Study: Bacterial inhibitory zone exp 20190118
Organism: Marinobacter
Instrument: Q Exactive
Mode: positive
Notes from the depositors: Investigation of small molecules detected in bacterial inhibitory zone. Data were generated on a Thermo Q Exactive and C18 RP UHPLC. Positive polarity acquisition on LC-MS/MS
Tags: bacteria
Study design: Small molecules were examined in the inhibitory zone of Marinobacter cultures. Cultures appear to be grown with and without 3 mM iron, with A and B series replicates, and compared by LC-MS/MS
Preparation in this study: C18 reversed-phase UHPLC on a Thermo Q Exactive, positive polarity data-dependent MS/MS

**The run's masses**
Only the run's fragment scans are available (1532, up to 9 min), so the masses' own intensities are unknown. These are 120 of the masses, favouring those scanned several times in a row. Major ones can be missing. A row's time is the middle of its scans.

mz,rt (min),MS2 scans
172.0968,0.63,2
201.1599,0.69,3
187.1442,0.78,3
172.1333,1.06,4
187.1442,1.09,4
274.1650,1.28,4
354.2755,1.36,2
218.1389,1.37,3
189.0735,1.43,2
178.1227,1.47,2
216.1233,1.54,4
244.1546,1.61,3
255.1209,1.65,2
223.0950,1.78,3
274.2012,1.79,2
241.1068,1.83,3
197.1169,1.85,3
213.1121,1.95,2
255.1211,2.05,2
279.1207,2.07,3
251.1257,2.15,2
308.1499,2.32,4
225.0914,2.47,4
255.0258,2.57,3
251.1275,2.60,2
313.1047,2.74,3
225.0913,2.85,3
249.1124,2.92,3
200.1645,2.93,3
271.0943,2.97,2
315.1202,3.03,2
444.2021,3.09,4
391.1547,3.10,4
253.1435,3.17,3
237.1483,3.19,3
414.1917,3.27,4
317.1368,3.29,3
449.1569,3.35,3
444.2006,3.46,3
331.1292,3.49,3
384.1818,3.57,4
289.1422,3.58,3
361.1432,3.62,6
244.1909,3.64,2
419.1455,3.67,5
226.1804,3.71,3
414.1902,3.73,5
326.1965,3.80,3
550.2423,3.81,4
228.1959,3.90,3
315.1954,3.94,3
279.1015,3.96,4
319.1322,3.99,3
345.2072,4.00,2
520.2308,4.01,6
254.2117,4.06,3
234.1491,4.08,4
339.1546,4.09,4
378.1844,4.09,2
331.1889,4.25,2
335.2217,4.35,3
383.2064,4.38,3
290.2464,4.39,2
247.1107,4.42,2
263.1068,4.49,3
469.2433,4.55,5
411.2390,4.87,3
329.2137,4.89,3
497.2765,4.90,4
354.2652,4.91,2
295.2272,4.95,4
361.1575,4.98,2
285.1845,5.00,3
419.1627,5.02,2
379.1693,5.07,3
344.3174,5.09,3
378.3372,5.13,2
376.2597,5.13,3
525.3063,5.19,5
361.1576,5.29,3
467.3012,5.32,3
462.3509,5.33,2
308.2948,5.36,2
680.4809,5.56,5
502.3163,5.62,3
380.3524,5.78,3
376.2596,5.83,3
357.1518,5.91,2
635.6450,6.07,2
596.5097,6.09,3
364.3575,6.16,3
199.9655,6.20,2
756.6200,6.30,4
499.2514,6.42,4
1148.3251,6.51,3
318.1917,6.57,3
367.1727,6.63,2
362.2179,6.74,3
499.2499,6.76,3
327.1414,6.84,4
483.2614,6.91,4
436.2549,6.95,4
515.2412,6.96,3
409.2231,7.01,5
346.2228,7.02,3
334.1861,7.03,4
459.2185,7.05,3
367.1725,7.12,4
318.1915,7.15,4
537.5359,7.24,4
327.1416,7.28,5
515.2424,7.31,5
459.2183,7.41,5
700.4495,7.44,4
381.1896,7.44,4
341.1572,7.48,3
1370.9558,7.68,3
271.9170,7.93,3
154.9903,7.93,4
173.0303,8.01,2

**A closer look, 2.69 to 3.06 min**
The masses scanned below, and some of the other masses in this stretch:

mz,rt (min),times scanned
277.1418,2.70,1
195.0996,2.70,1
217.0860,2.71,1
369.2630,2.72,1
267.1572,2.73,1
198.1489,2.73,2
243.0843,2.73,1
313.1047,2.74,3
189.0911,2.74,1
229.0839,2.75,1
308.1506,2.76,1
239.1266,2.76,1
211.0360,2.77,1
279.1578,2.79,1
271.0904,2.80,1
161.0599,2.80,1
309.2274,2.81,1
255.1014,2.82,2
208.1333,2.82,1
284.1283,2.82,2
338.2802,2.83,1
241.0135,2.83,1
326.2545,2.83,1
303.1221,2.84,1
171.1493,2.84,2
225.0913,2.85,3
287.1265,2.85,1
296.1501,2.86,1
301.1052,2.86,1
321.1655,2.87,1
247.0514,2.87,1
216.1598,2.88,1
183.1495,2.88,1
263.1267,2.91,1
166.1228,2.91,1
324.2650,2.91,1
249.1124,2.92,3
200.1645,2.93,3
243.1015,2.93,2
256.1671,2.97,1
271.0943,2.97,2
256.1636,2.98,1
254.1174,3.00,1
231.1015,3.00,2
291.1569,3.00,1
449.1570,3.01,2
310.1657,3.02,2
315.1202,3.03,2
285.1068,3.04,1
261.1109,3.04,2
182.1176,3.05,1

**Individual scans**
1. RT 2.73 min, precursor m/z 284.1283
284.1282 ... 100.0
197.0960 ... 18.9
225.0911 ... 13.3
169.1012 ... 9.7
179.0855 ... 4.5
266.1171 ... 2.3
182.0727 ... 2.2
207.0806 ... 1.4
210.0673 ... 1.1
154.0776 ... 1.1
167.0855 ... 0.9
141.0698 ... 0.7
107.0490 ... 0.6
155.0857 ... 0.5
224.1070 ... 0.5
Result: Ion C17H18NO3+, likely [M+H]+ of C17H17NO3; structure open.
Fragment ions:
167.0855 C13H11+
169.1012 C13H13+
179.0855 C14H11+
197.0960 C14H13O+ (C3H5NO2 lost)
207.0806 C15H11O+ (C2H7NO2 lost)
225.0911 C15H13O2+ (C2H5NO lost)
266.1171 C17H16NO2+ (H2O lost)
284.1282 precursor

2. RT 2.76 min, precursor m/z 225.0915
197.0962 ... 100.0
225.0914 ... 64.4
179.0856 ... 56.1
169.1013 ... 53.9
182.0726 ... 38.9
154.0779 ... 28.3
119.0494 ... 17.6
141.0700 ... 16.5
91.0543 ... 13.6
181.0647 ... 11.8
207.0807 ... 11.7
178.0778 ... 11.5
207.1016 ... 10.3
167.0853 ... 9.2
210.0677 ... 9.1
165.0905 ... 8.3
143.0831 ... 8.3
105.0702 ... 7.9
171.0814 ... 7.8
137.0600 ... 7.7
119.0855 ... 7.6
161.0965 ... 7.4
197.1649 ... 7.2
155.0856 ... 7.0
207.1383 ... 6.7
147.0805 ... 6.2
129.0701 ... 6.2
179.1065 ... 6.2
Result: Composition C15H13O2+; not identified further.
Fragment ions:
91.0543 C7H7+
105.0702 C8H9+
119.0494 C8H7O+
129.0701 C10H9+ (C5H4O2 lost)
137.0600 C8H9O2+ (C7H4 lost)
141.0700 C11H9+ (C4H4O2 lost)
155.0856 C12H11+ (C3H2O2 lost)
167.0853 C13H11+ (C2H2O2 lost)
169.1013 C13H13+ (C2O2 lost)
171.0814 C12H11O+ (C3H2O lost)
179.0856 C14H11+ (CH2O2 lost)
181.0647 C13H9O+ (C2H4O lost)
197.0962 C14H13O+ (CO lost)
207.0807 C15H11O+ (H2O lost)
225.0914 precursor

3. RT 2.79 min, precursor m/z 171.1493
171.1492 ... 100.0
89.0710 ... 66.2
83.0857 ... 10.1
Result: Ion C9H19N2O+, likely [M+H]+ of C9H18N2O; structure open.
Ranked candidates for C9H18N2O [M+H]+:
8% 2-amino-N-cyclohexylpropanamide, CC(N)C(=O)NC1CCCCC1
4% 2-(methylamino)-N-(1-methylcyclopentyl)acetamide, CNCC(=O)NC1(C)CCCC1
4% 1-Cyclohexyl-3-ethylurea, CCNC(=O)NC1CCCCC1
84% not listed
Fragment ions:
83.0857 C6H11+ (C3H8N2O lost)
89.0710 C3H9N2O+ (C6H10 lost)
171.1492 precursor

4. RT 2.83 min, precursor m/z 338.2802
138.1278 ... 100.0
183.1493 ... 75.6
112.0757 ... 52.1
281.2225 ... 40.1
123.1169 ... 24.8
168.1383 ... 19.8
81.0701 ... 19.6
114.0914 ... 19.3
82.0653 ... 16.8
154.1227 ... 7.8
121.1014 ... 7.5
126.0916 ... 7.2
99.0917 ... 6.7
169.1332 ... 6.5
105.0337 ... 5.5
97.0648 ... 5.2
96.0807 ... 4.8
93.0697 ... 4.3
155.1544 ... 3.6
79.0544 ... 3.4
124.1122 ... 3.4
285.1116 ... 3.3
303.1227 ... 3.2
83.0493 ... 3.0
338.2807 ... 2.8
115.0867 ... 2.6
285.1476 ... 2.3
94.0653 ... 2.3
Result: Ion C19H36N3O2+, likely [M+H]+ of C19H35N3O2; structure open.
Fragment ions:
81.0701 C6H9+
82.0653 C5H8N+
93.0697 C7H9+
96.0807 C6H10N+
97.0648 C6H9O+
99.0917 C5H11N2+
105.0337 C7H5O+
112.0757 C6H10NO+
114.0914 C6H12NO+
121.1014 C9H13+
123.1169 C9H15+
126.0916 C7H12NO+
138.1278 C9H16N+
154.1227 C9H16NO+
168.1383 C10H18NO+
169.1332 C9H17N2O+
183.1493 C10H19N2O+
281.2225 C16H29N2O2+ (C3H7N lost)
338.2807 precursor

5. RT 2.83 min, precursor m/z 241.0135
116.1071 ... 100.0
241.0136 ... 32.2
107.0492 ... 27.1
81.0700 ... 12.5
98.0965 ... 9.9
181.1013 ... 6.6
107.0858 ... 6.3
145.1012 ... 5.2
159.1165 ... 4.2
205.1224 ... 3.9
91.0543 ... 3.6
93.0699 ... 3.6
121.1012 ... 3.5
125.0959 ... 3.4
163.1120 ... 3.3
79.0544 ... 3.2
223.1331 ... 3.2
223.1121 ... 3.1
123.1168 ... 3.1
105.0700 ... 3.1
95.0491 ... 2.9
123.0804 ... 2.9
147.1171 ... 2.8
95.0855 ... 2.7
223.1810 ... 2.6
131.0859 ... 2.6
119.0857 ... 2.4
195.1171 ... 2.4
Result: Unknown.

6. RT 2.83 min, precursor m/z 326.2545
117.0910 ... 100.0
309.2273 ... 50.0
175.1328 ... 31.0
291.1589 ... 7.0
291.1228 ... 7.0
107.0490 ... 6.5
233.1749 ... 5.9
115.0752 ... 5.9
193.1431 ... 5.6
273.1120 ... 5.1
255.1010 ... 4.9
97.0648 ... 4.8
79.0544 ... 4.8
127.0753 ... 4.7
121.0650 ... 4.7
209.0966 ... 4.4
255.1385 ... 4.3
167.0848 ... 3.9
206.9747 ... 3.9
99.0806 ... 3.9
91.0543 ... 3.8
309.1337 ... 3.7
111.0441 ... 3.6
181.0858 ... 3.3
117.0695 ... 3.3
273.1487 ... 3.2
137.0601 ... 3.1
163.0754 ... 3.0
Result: [M+NH4]+ of C15H32O6; a weak lead is PPG (5), CC(O)COC(C)COC(C)COC(C)COC(C)CO or something close to it.
Ranked candidates for C15H32O6 [M+NH4]+:
32% PPG (5), CC(O)COC(C)COC(C)COC(C)COC(C)CO
22% OCCCOCCCOCCCOCCCOCCCO
6% CC(O)COCC(C)OCC(C)OCC(C)OCC(C)O (in silico)
4% CC(O)COC(C)COCC(C)OCC(C)OCC(C)O
3% CC(O)COCC(C)OC(C)COCC(C)OC(C)CO
33% not listed
Fragment ions:
79.0544 C6H7+
97.0648 C6H9O+
107.0490 C7H7O+
115.0752 C6H11O2+
117.0910 C6H13O2+
121.0650 C8H9O+
127.0753 C7H11O2+
175.1328 C9H19O3+
193.1431 C9H21O4+
233.1749 C12H25O4+
309.2273 C15H33O6+ (NH3 lost)

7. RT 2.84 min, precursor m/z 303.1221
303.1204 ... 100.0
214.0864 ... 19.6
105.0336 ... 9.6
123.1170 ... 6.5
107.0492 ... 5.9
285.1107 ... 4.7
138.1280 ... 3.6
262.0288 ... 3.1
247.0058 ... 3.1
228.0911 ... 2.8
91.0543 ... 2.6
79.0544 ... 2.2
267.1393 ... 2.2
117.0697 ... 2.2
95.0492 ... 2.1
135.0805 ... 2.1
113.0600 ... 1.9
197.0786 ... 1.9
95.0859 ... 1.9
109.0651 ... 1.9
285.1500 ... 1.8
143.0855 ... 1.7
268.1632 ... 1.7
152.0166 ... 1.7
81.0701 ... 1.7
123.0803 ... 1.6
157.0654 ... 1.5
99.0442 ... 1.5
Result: Best ion formula, uncertain: C15H20NaO5+. This scan alone may not settle the call.
Fragment ions:
79.0544 C6H7+
81.0701 C6H9+
91.0543 C7H7+
95.0492 C6H7O+
95.0859 C7H11+
99.0442 C5H7O2+
105.0336 C7H5O+
107.0492 C7H7O+
109.0651 C7H9O+
113.0600 C6H9O2+
117.0697 C9H9+
123.0803 C8H11O+
123.1170 C9H15+
135.0805 C9H11O+
143.0855 C11H11+
157.0654 C11H9O+
197.0786 C8H14NaO4+
285.1107 C15H18NaO4+ (H2O lost)
303.1204 precursor

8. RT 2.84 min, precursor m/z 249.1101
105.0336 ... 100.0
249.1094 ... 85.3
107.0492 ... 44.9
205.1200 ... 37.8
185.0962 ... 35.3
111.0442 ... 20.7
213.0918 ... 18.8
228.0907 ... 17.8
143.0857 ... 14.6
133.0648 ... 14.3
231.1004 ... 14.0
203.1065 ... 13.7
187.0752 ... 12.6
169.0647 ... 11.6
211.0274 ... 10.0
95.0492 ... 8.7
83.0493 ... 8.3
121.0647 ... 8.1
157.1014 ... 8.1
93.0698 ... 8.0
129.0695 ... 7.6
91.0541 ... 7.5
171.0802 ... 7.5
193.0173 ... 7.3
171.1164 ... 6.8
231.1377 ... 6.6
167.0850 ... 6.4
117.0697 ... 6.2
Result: Precursor loses H2O to 231.1004, CO2 to 205.1200, CH2O2 to 203.1065. Fragments with one fitting formula: 157.1014 C12H13+, 143.0857 C11H11+.

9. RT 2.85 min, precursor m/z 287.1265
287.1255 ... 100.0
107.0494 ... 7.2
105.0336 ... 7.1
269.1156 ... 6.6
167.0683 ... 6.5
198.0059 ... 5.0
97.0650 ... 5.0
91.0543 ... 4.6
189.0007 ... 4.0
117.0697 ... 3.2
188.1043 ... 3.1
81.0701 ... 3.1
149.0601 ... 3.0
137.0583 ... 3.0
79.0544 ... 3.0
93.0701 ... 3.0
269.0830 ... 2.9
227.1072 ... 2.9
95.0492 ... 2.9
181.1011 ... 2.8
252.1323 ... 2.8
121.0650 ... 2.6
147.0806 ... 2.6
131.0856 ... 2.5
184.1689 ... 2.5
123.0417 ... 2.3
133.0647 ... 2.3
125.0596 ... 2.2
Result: Ion C15H20NaO4+, likely [M+Na]+ of C15H20O4; structure open.
Fragment ions:
79.0544 C6H7+
81.0701 C6H9+
91.0543 C7H7+
93.0701 C7H9+
95.0492 C6H7O+
97.0650 C6H9O+
105.0336 C7H5O+
107.0494 C7H7O+
117.0697 C9H9+
121.0650 C8H9O+
123.0417 C5H8NaO2+
125.0596 C7H9O2+
131.0856 C10H11+
133.0647 C9H9O+
147.0806 C10H11O+
149.0601 C9H9O2+
167.0683 C7H12NaO3+
181.1011 C14H13+
227.1072 C15H15O2+
269.1156 C15H18NaO3+ (H2O lost)
287.1255 precursor

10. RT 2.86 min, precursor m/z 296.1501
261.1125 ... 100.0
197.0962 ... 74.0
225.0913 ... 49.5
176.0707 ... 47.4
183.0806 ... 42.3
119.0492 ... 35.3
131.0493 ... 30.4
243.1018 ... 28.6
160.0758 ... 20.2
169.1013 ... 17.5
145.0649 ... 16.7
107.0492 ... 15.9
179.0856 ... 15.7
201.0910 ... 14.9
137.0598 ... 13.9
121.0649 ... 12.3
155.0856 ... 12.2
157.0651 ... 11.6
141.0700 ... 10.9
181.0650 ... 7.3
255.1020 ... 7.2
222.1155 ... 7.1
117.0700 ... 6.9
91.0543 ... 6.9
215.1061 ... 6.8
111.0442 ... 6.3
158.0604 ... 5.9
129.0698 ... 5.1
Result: Composition C15H22NO5+; not identified further.
Fragment ions:
91.0543 C7H7+
107.0492 C7H7O+
111.0442 C6H7O2+
117.0700 C9H9+
119.0492 C8H7O+
121.0649 C8H9O+
129.0698 C10H9+
131.0493 C9H7O+
137.0598 C8H9O2+
141.0700 C11H9+
145.0649 C10H9O+
155.0856 C12H11+
157.0651 C11H9O+
158.0604 C10H8NO+
160.0758 C10H10NO+
169.1013 C13H13+
176.0707 C10H10NO2+
179.0856 C14H11+
181.0650 C13H9O+
183.0806 C13H11O+
197.0962 C14H13O+
201.0910 C13H13O2+
215.1061 C14H15O2+
225.0913 C15H13O2+
243.1018 C15H15O3+ (2 H2O + NH3 lost)
261.1125 C15H17O4+ (H2O + NH3 lost)

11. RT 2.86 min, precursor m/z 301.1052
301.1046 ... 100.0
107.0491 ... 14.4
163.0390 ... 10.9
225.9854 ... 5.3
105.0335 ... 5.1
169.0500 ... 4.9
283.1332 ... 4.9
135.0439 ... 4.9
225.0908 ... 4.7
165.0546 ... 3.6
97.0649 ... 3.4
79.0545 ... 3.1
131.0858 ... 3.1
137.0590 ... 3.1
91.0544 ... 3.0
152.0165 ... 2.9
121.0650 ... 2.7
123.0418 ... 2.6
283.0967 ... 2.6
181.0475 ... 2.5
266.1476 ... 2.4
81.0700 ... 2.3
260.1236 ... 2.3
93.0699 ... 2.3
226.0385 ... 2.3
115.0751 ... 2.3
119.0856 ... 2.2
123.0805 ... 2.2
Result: Best ion formula, uncertain: C15H18NaO5+. This ion alone may not settle the call.
Fragment ions:
79.0545 C6H7+
81.0700 C6H9+
91.0544 C7H7+
93.0699 C7H9+
97.0649 C6H9O+
105.0335 C7H5O+
107.0491 C7H7O+
115.0751 C6H11O2+
119.0856 C9H11+
121.0650 C8H9O+
123.0418 C5H8NaO2+
123.0805 C8H11O+
131.0858 C10H11+
135.0439 C8H7O2+
137.0590 C8H9O2+
163.0390 C9H7O3+
165.0546 C9H9O3+
169.0500 C8H9O4+
181.0475 C7H10NaO4+
283.0967 C15H16NaO4+ (H2O lost)
301.1046 precursor

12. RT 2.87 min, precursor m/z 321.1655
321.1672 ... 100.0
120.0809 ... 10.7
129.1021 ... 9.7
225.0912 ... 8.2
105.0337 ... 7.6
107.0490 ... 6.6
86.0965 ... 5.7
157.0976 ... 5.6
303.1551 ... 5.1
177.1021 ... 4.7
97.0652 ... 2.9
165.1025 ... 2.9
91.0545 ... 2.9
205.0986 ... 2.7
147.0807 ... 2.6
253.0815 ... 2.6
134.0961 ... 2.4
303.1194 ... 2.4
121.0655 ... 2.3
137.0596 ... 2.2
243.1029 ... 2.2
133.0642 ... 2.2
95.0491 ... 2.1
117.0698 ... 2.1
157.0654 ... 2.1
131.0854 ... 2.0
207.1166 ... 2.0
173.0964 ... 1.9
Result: Precursor loses H2O to 303.1551. Fragments with one fitting formula: 120.0809 C8H10N+, 91.0545 C7H7+, 86.0965 C5H12N+. Possible markers: 120.0809 (phenylalanine immonium), 91.0545 (benzyl or tropylium), 86.0965 (leucine or isoleucine immonium).

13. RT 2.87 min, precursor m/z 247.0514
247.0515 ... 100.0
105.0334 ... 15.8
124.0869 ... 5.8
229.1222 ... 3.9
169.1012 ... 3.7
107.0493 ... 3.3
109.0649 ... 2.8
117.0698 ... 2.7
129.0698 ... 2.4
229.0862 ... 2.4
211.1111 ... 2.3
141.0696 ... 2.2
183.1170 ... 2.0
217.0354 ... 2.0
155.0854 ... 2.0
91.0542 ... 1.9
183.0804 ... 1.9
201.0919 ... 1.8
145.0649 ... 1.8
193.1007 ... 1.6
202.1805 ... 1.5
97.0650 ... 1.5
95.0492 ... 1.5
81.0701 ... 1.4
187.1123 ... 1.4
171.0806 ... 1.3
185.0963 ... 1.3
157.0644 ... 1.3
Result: Fragments with one fitting formula: 91.0542 C7H7+, 81.0701 C6H9+. Candidate ion formulas, none certain: C14H12ClO2+, score 0.37.

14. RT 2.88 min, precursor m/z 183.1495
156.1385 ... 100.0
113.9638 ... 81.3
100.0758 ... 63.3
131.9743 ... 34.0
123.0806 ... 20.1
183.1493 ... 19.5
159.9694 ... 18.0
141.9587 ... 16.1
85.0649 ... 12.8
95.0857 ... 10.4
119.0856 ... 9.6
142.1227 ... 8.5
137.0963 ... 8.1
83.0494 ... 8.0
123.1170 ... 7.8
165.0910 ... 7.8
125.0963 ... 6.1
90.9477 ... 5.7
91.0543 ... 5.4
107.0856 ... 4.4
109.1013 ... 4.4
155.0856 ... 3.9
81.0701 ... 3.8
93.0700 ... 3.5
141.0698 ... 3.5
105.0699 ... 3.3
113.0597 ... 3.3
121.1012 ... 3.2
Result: Ion C10H19N2O+, likely [M+H]+ of C10H18N2O; structure open.
Fragment ions:
83.0494 C5H7O+
85.0649 C5H9O+ (C5H10N2 lost)
91.0543 C7H7+
95.0857 C7H11+ (C3H8N2O lost)
100.0758 C5H10NO+ (C5H9N lost)
107.0856 C8H11+ (C2H8N2O lost)
109.1013 C8H13+ (C2H6N2O lost)
119.0856 C9H11+
123.0806 C8H11O+ (C2H8N2 lost)
123.1170 C9H15+ (CH4N2O lost)
125.0963 C8H13O+ (C2H6N2 lost)
137.0963 C9H13O+ (CH6N2 lost)
142.1227 C8H16NO+ (C2H3N lost)
156.1385 C9H18NO+ (HCN lost)
183.1493 precursor

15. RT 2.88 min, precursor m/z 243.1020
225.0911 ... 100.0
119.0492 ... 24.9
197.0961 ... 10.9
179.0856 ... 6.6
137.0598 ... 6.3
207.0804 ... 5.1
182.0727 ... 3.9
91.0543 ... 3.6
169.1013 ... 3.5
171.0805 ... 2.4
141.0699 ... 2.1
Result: Composition C15H15O3+; not identified further.
Fragment ions:
119.0492 C8H7O+
137.0598 C8H9O2+
179.0856 C14H11+ (CH2O2 + H2O lost)
197.0961 C14H13O+ (CH2O2 lost)
207.0804 C15H11O+ (2 H2O lost)
225.0911 C15H13O2+ (H2O lost)

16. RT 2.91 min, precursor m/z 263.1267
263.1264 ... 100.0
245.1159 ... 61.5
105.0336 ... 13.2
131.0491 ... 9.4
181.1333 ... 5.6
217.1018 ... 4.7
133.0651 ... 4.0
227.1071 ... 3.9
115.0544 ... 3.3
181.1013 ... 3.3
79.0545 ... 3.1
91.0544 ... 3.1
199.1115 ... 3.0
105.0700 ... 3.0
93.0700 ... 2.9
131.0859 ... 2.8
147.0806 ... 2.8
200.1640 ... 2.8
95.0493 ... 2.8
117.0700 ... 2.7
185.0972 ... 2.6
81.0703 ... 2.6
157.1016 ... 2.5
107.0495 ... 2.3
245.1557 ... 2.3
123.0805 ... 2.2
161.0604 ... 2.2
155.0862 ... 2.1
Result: Composition C15H19O4+; not identified further.
Fragment ions:
79.0545 C6H7+
81.0703 C6H9+
91.0544 C7H7+
93.0700 C7H9+
95.0493 C6H7O+
105.0336 C7H5O+
105.0700 C8H9+
115.0544 C9H7+
117.0700 C9H9+
131.0491 C9H7O+
131.0859 C10H11+
133.0651 C9H9O+
147.0806 C10H11O+
157.1016 C12H13+
181.1013 C14H13+
185.0972 C13H13O+ (C2H6O3 lost)
199.1115 C14H15O+ (CH2O2 + H2O lost)
227.1071 C15H15O2+ (2 H2O lost)
245.1159 C15H17O3+ (H2O lost)
263.1264 precursor

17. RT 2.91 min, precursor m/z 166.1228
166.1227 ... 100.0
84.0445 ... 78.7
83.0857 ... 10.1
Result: Composition C10H16NO+; not identified further.
Fragment ions:
83.0857 C6H11+ (C4H5NO lost)
84.0445 C4H6NO+ (C6H10 lost)
166.1227 precursor

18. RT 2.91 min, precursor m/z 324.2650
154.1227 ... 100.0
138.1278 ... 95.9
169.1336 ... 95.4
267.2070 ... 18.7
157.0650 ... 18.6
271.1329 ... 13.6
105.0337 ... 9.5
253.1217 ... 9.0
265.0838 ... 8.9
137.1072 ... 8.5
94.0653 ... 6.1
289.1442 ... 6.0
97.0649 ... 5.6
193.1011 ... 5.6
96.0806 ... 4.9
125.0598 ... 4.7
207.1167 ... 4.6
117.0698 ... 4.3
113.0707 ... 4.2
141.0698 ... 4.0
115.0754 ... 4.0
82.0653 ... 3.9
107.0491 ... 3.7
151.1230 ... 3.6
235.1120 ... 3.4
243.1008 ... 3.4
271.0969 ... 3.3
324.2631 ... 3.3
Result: Best ion formula, uncertain: C18H34N3O2+.
Fragment ions:
94.0653 C6H8N+
96.0806 C6H10N+
97.0649 C6H9O+
105.0337 C7H5O+
113.0707 C5H9N2O+
117.0698 C9H9+
125.0598 C7H9O2+
137.1072 C8H13N2+
138.1278 C9H16N+
141.0698 C11H9+
154.1227 C9H16NO+
157.0650 C11H9O+
169.1336 C9H17N2O+
267.2070 C15H27N2O2+ (C3H7N lost)
324.2631 precursor

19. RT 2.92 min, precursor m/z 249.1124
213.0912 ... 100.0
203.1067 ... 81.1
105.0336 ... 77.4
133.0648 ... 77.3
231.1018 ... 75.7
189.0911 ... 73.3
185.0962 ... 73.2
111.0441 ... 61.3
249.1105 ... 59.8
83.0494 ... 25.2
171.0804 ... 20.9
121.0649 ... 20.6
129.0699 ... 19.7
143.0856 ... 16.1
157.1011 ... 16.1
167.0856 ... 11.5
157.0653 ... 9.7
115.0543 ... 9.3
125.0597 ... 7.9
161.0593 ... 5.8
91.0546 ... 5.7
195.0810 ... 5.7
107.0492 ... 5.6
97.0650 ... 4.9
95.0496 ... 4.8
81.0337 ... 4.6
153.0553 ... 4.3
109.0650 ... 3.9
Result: Ion C14H17O4+, likely [M+H]+ of C14H16O4; structure open.
Fragment ions:
81.0337 C5H5O+
83.0494 C5H7O+
91.0546 C7H7+
95.0496 C6H7O+
97.0650 C6H9O+
105.0336 C7H5O+
107.0492 C7H7O+
111.0441 C6H7O2+
115.0543 C9H7+
121.0649 C8H9O+
125.0597 C7H9O2+
129.0699 C10H9+
133.0648 C9H9O+
143.0856 C11H11+
153.0553 C8H9O3+ (C6H8O lost)
157.0653 C11H9O+ (C3H8O3 lost)
157.1011 C12H13+ (C2H4O4 lost)
161.0593 C10H9O2+ (C4H8O2 lost)
167.0856 C13H11+
171.0804 C12H11O+ (C2H6O3 lost)
185.0962 C13H13O+ (CH2O2 + H2O lost)
189.0911 C12H13O2+ (C2H4O2 lost)
195.0810 C14H11O+ (3 H2O lost)
203.1067 C13H15O2+ (CH2O2 lost)
213.0912 C14H13O2+ (2 H2O lost)
231.1018 C14H15O3+ (H2O lost)
249.1105 precursor

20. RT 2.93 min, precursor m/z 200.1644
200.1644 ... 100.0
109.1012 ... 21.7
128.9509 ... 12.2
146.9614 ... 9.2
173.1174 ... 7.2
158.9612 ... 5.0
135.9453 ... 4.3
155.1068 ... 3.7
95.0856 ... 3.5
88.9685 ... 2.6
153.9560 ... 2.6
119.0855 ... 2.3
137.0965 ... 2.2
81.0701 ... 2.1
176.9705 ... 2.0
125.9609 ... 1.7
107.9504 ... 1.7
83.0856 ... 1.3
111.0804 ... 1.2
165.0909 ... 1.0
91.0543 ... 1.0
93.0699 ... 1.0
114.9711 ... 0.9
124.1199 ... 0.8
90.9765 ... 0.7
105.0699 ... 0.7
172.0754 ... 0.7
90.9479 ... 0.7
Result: Precursor loses C2H7N to 155.1068, C3H9NO2 to 109.1012. Fragments with one fitting formula: 109.1012 C8H13+, 95.0856 C7H11+, 83.0856 C6H11+, 81.0701 C6H9+.

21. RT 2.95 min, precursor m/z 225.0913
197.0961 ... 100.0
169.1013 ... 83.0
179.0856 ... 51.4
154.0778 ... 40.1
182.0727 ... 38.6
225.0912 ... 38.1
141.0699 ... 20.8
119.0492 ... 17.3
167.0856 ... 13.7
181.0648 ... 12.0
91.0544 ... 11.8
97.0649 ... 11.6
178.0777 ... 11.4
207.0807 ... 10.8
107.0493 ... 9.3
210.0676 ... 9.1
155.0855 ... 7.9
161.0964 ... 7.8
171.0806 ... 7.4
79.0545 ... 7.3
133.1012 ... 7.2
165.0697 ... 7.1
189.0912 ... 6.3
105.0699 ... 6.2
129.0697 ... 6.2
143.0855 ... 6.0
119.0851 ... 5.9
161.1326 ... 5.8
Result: Composition C15H13O2+; not identified further.
Fragment ions:
79.0545 C6H7+
91.0544 C7H7+
105.0699 C8H9+
107.0493 C7H7O+
119.0492 C8H7O+
129.0697 C10H9+ (C5H4O2 lost)
141.0699 C11H9+ (C4H4O2 lost)
143.0855 C11H11+ (C4H2O2 lost)
155.0855 C12H11+ (C3H2O2 lost)
165.0697 C13H9+ (C2H4O2 lost)
167.0856 C13H11+ (C2H2O2 lost)
169.1013 C13H13+ (C2O2 lost)
171.0806 C12H11O+ (C3H2O lost)
179.0856 C14H11+ (CH2O2 lost)
181.0648 C13H9O+ (C2H4O lost)
197.0961 C14H13O+ (CO lost)
207.0807 C15H11O+ (H2O lost)
225.0912 precursor

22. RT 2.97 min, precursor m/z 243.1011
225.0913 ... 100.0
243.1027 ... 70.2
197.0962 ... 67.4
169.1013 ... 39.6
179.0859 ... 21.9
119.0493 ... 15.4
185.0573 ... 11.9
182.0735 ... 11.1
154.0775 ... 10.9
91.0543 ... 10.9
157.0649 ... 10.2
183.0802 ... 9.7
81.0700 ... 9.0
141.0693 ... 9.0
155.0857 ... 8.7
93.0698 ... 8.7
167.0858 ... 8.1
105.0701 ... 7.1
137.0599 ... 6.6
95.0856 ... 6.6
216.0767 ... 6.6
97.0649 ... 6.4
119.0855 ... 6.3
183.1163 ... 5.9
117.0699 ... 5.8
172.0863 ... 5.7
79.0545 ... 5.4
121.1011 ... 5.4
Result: Composition C15H15O3+; not identified further.
Fragment ions:
79.0545 C6H7+
81.0700 C6H9+
91.0543 C7H7+
93.0698 C7H9+
95.0856 C7H11+
97.0649 C6H9O+
105.0701 C8H9+
117.0699 C9H9+
119.0493 C8H7O+
119.0855 C9H11+
137.0599 C8H9O2+
141.0693 C11H9+
155.0857 C12H11+ (C3H4O3 lost)
157.0649 C11H9O+ (C4H6O2 lost)
167.0858 C13H11+ (C2H4O3 lost)
169.1013 C13H13+ (C2H2O3 lost)
179.0859 C14H11+ (CH2O2 + H2O lost)
183.0802 C13H11O+ (C2H4O2 lost)
197.0962 C14H13O+ (CH2O2 lost)
225.0913 C15H13O2+ (H2O lost)
243.1027 precursor

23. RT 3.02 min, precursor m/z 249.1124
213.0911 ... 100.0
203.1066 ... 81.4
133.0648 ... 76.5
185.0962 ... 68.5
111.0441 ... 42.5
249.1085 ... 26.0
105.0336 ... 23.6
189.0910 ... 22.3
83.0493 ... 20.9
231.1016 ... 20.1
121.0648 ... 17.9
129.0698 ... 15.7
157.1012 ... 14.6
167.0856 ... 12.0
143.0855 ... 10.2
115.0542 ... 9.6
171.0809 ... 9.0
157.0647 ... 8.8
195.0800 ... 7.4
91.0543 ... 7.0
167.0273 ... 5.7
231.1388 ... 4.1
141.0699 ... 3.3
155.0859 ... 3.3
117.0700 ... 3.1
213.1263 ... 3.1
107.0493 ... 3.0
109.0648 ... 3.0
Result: Ion C14H17O4+, likely [M+H]+ of C14H16O4; structure open.
Fragment ions:
83.0493 C5H7O+
91.0543 C7H7+
105.0336 C7H5O+
111.0441 C6H7O2+
115.0542 C9H7+
121.0648 C8H9O+
129.0698 C10H9+
133.0648 C9H9O+
143.0855 C11H11+
157.0647 C11H9O+ (C3H8O3 lost)
157.1012 C12H13+ (C2H4O4 lost)
167.0856 C13H11+
171.0809 C12H11O+ (C2H6O3 lost)
185.0962 C13H13O+ (CH2O2 + H2O lost)
189.0910 C12H13O2+ (C2H4O2 lost)
195.0800 C14H11O+ (3 H2O lost)
203.1066 C13H15O2+ (CH2O2 lost)
213.0911 C14H13O2+ (2 H2O lost)
231.1016 C14H15O3+ (H2O lost)

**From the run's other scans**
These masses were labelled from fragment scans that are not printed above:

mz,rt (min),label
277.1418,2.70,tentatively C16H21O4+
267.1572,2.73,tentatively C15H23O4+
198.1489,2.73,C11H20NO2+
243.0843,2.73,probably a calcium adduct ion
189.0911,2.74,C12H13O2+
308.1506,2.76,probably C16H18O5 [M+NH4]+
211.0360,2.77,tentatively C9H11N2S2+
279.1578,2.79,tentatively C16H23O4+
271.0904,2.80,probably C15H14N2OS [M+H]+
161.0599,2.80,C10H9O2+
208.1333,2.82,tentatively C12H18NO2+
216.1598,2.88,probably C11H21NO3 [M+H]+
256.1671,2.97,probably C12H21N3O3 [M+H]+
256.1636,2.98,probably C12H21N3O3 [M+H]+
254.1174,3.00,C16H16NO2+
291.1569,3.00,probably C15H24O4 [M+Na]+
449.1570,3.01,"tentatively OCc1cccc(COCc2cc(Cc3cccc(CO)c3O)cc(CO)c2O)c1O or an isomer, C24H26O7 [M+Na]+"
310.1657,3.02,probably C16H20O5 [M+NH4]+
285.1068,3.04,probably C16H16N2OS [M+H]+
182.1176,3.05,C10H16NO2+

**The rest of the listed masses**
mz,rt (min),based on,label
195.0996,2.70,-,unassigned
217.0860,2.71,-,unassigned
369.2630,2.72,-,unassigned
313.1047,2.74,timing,probably [M+Na]+ of the molecule that gives 308.1506 (C16H18O5)
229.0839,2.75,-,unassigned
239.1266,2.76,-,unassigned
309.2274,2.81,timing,"probably [M+H]+ of the molecule that gives 326.2545 (tentatively PPG (5) or an isomer), usually a lab contaminant"
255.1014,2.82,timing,probably [M+H-2H2O]+ of the molecule that gives 308.1506 (C16H18O5)
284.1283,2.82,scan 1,probably C17H17NO3 [M+H]+
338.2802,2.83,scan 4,probably C19H35N3O2 [M+H]+
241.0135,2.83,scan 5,unassigned
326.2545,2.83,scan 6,"tentatively PPG (5) or an isomer, C15H32O6 [M+NH4]+, usually a lab contaminant"
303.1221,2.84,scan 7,tentatively C15H20NaO5+
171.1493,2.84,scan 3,probably C9H18N2O [M+H]+
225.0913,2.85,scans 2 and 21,C15H13O2+
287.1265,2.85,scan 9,probably C15H20O4 [M+Na]+
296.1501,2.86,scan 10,C15H22NO5+
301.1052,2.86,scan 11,tentatively C15H18NaO5+
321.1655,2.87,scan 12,unassigned
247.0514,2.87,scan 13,unassigned
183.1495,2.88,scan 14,probably C10H18N2O [M+H]+
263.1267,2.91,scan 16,C15H19O4+
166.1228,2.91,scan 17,C10H16NO+
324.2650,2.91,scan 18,tentatively C18H34N3O2+
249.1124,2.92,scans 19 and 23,probably C14H16O4 [M+H]+
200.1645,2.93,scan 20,unassigned
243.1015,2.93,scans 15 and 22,C15H15O3+
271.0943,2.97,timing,probably [M+Na]+ of the molecule that gives 249.1124 (C14H16O4)
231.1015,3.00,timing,probably [M+H-H2O]+ of the molecule that gives 249.1124 (C14H16O4)
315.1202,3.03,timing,probably [M+Na]+ of the molecule that gives 310.1657 (C16H20O5)
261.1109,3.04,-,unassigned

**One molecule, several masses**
- At 2.76 min, 3 masses probably come from one molecule, C16H18O5: 308.1506 [M+NH4]+, 313.1047 [M+Na]+ and 255.1014 [M+H-2H2O]+.
- At 2.83 min, 2 masses probably come from one molecule, tentatively PPG (5) or an isomer (C15H32O6), usually a lab contaminant: 326.2545 [M+NH4]+ and 309.2274 [M+H]+.
- At 2.92 min, 3 masses probably come from one molecule, C14H16O4: 249.1124 [M+H]+, 271.0943 [M+Na]+ and 231.1015 [M+H-H2O]+.
- At 3.02 min, 2 masses probably come from one molecule, C16H20O5: 310.1657 [M+NH4]+ and 315.1202 [M+Na]+.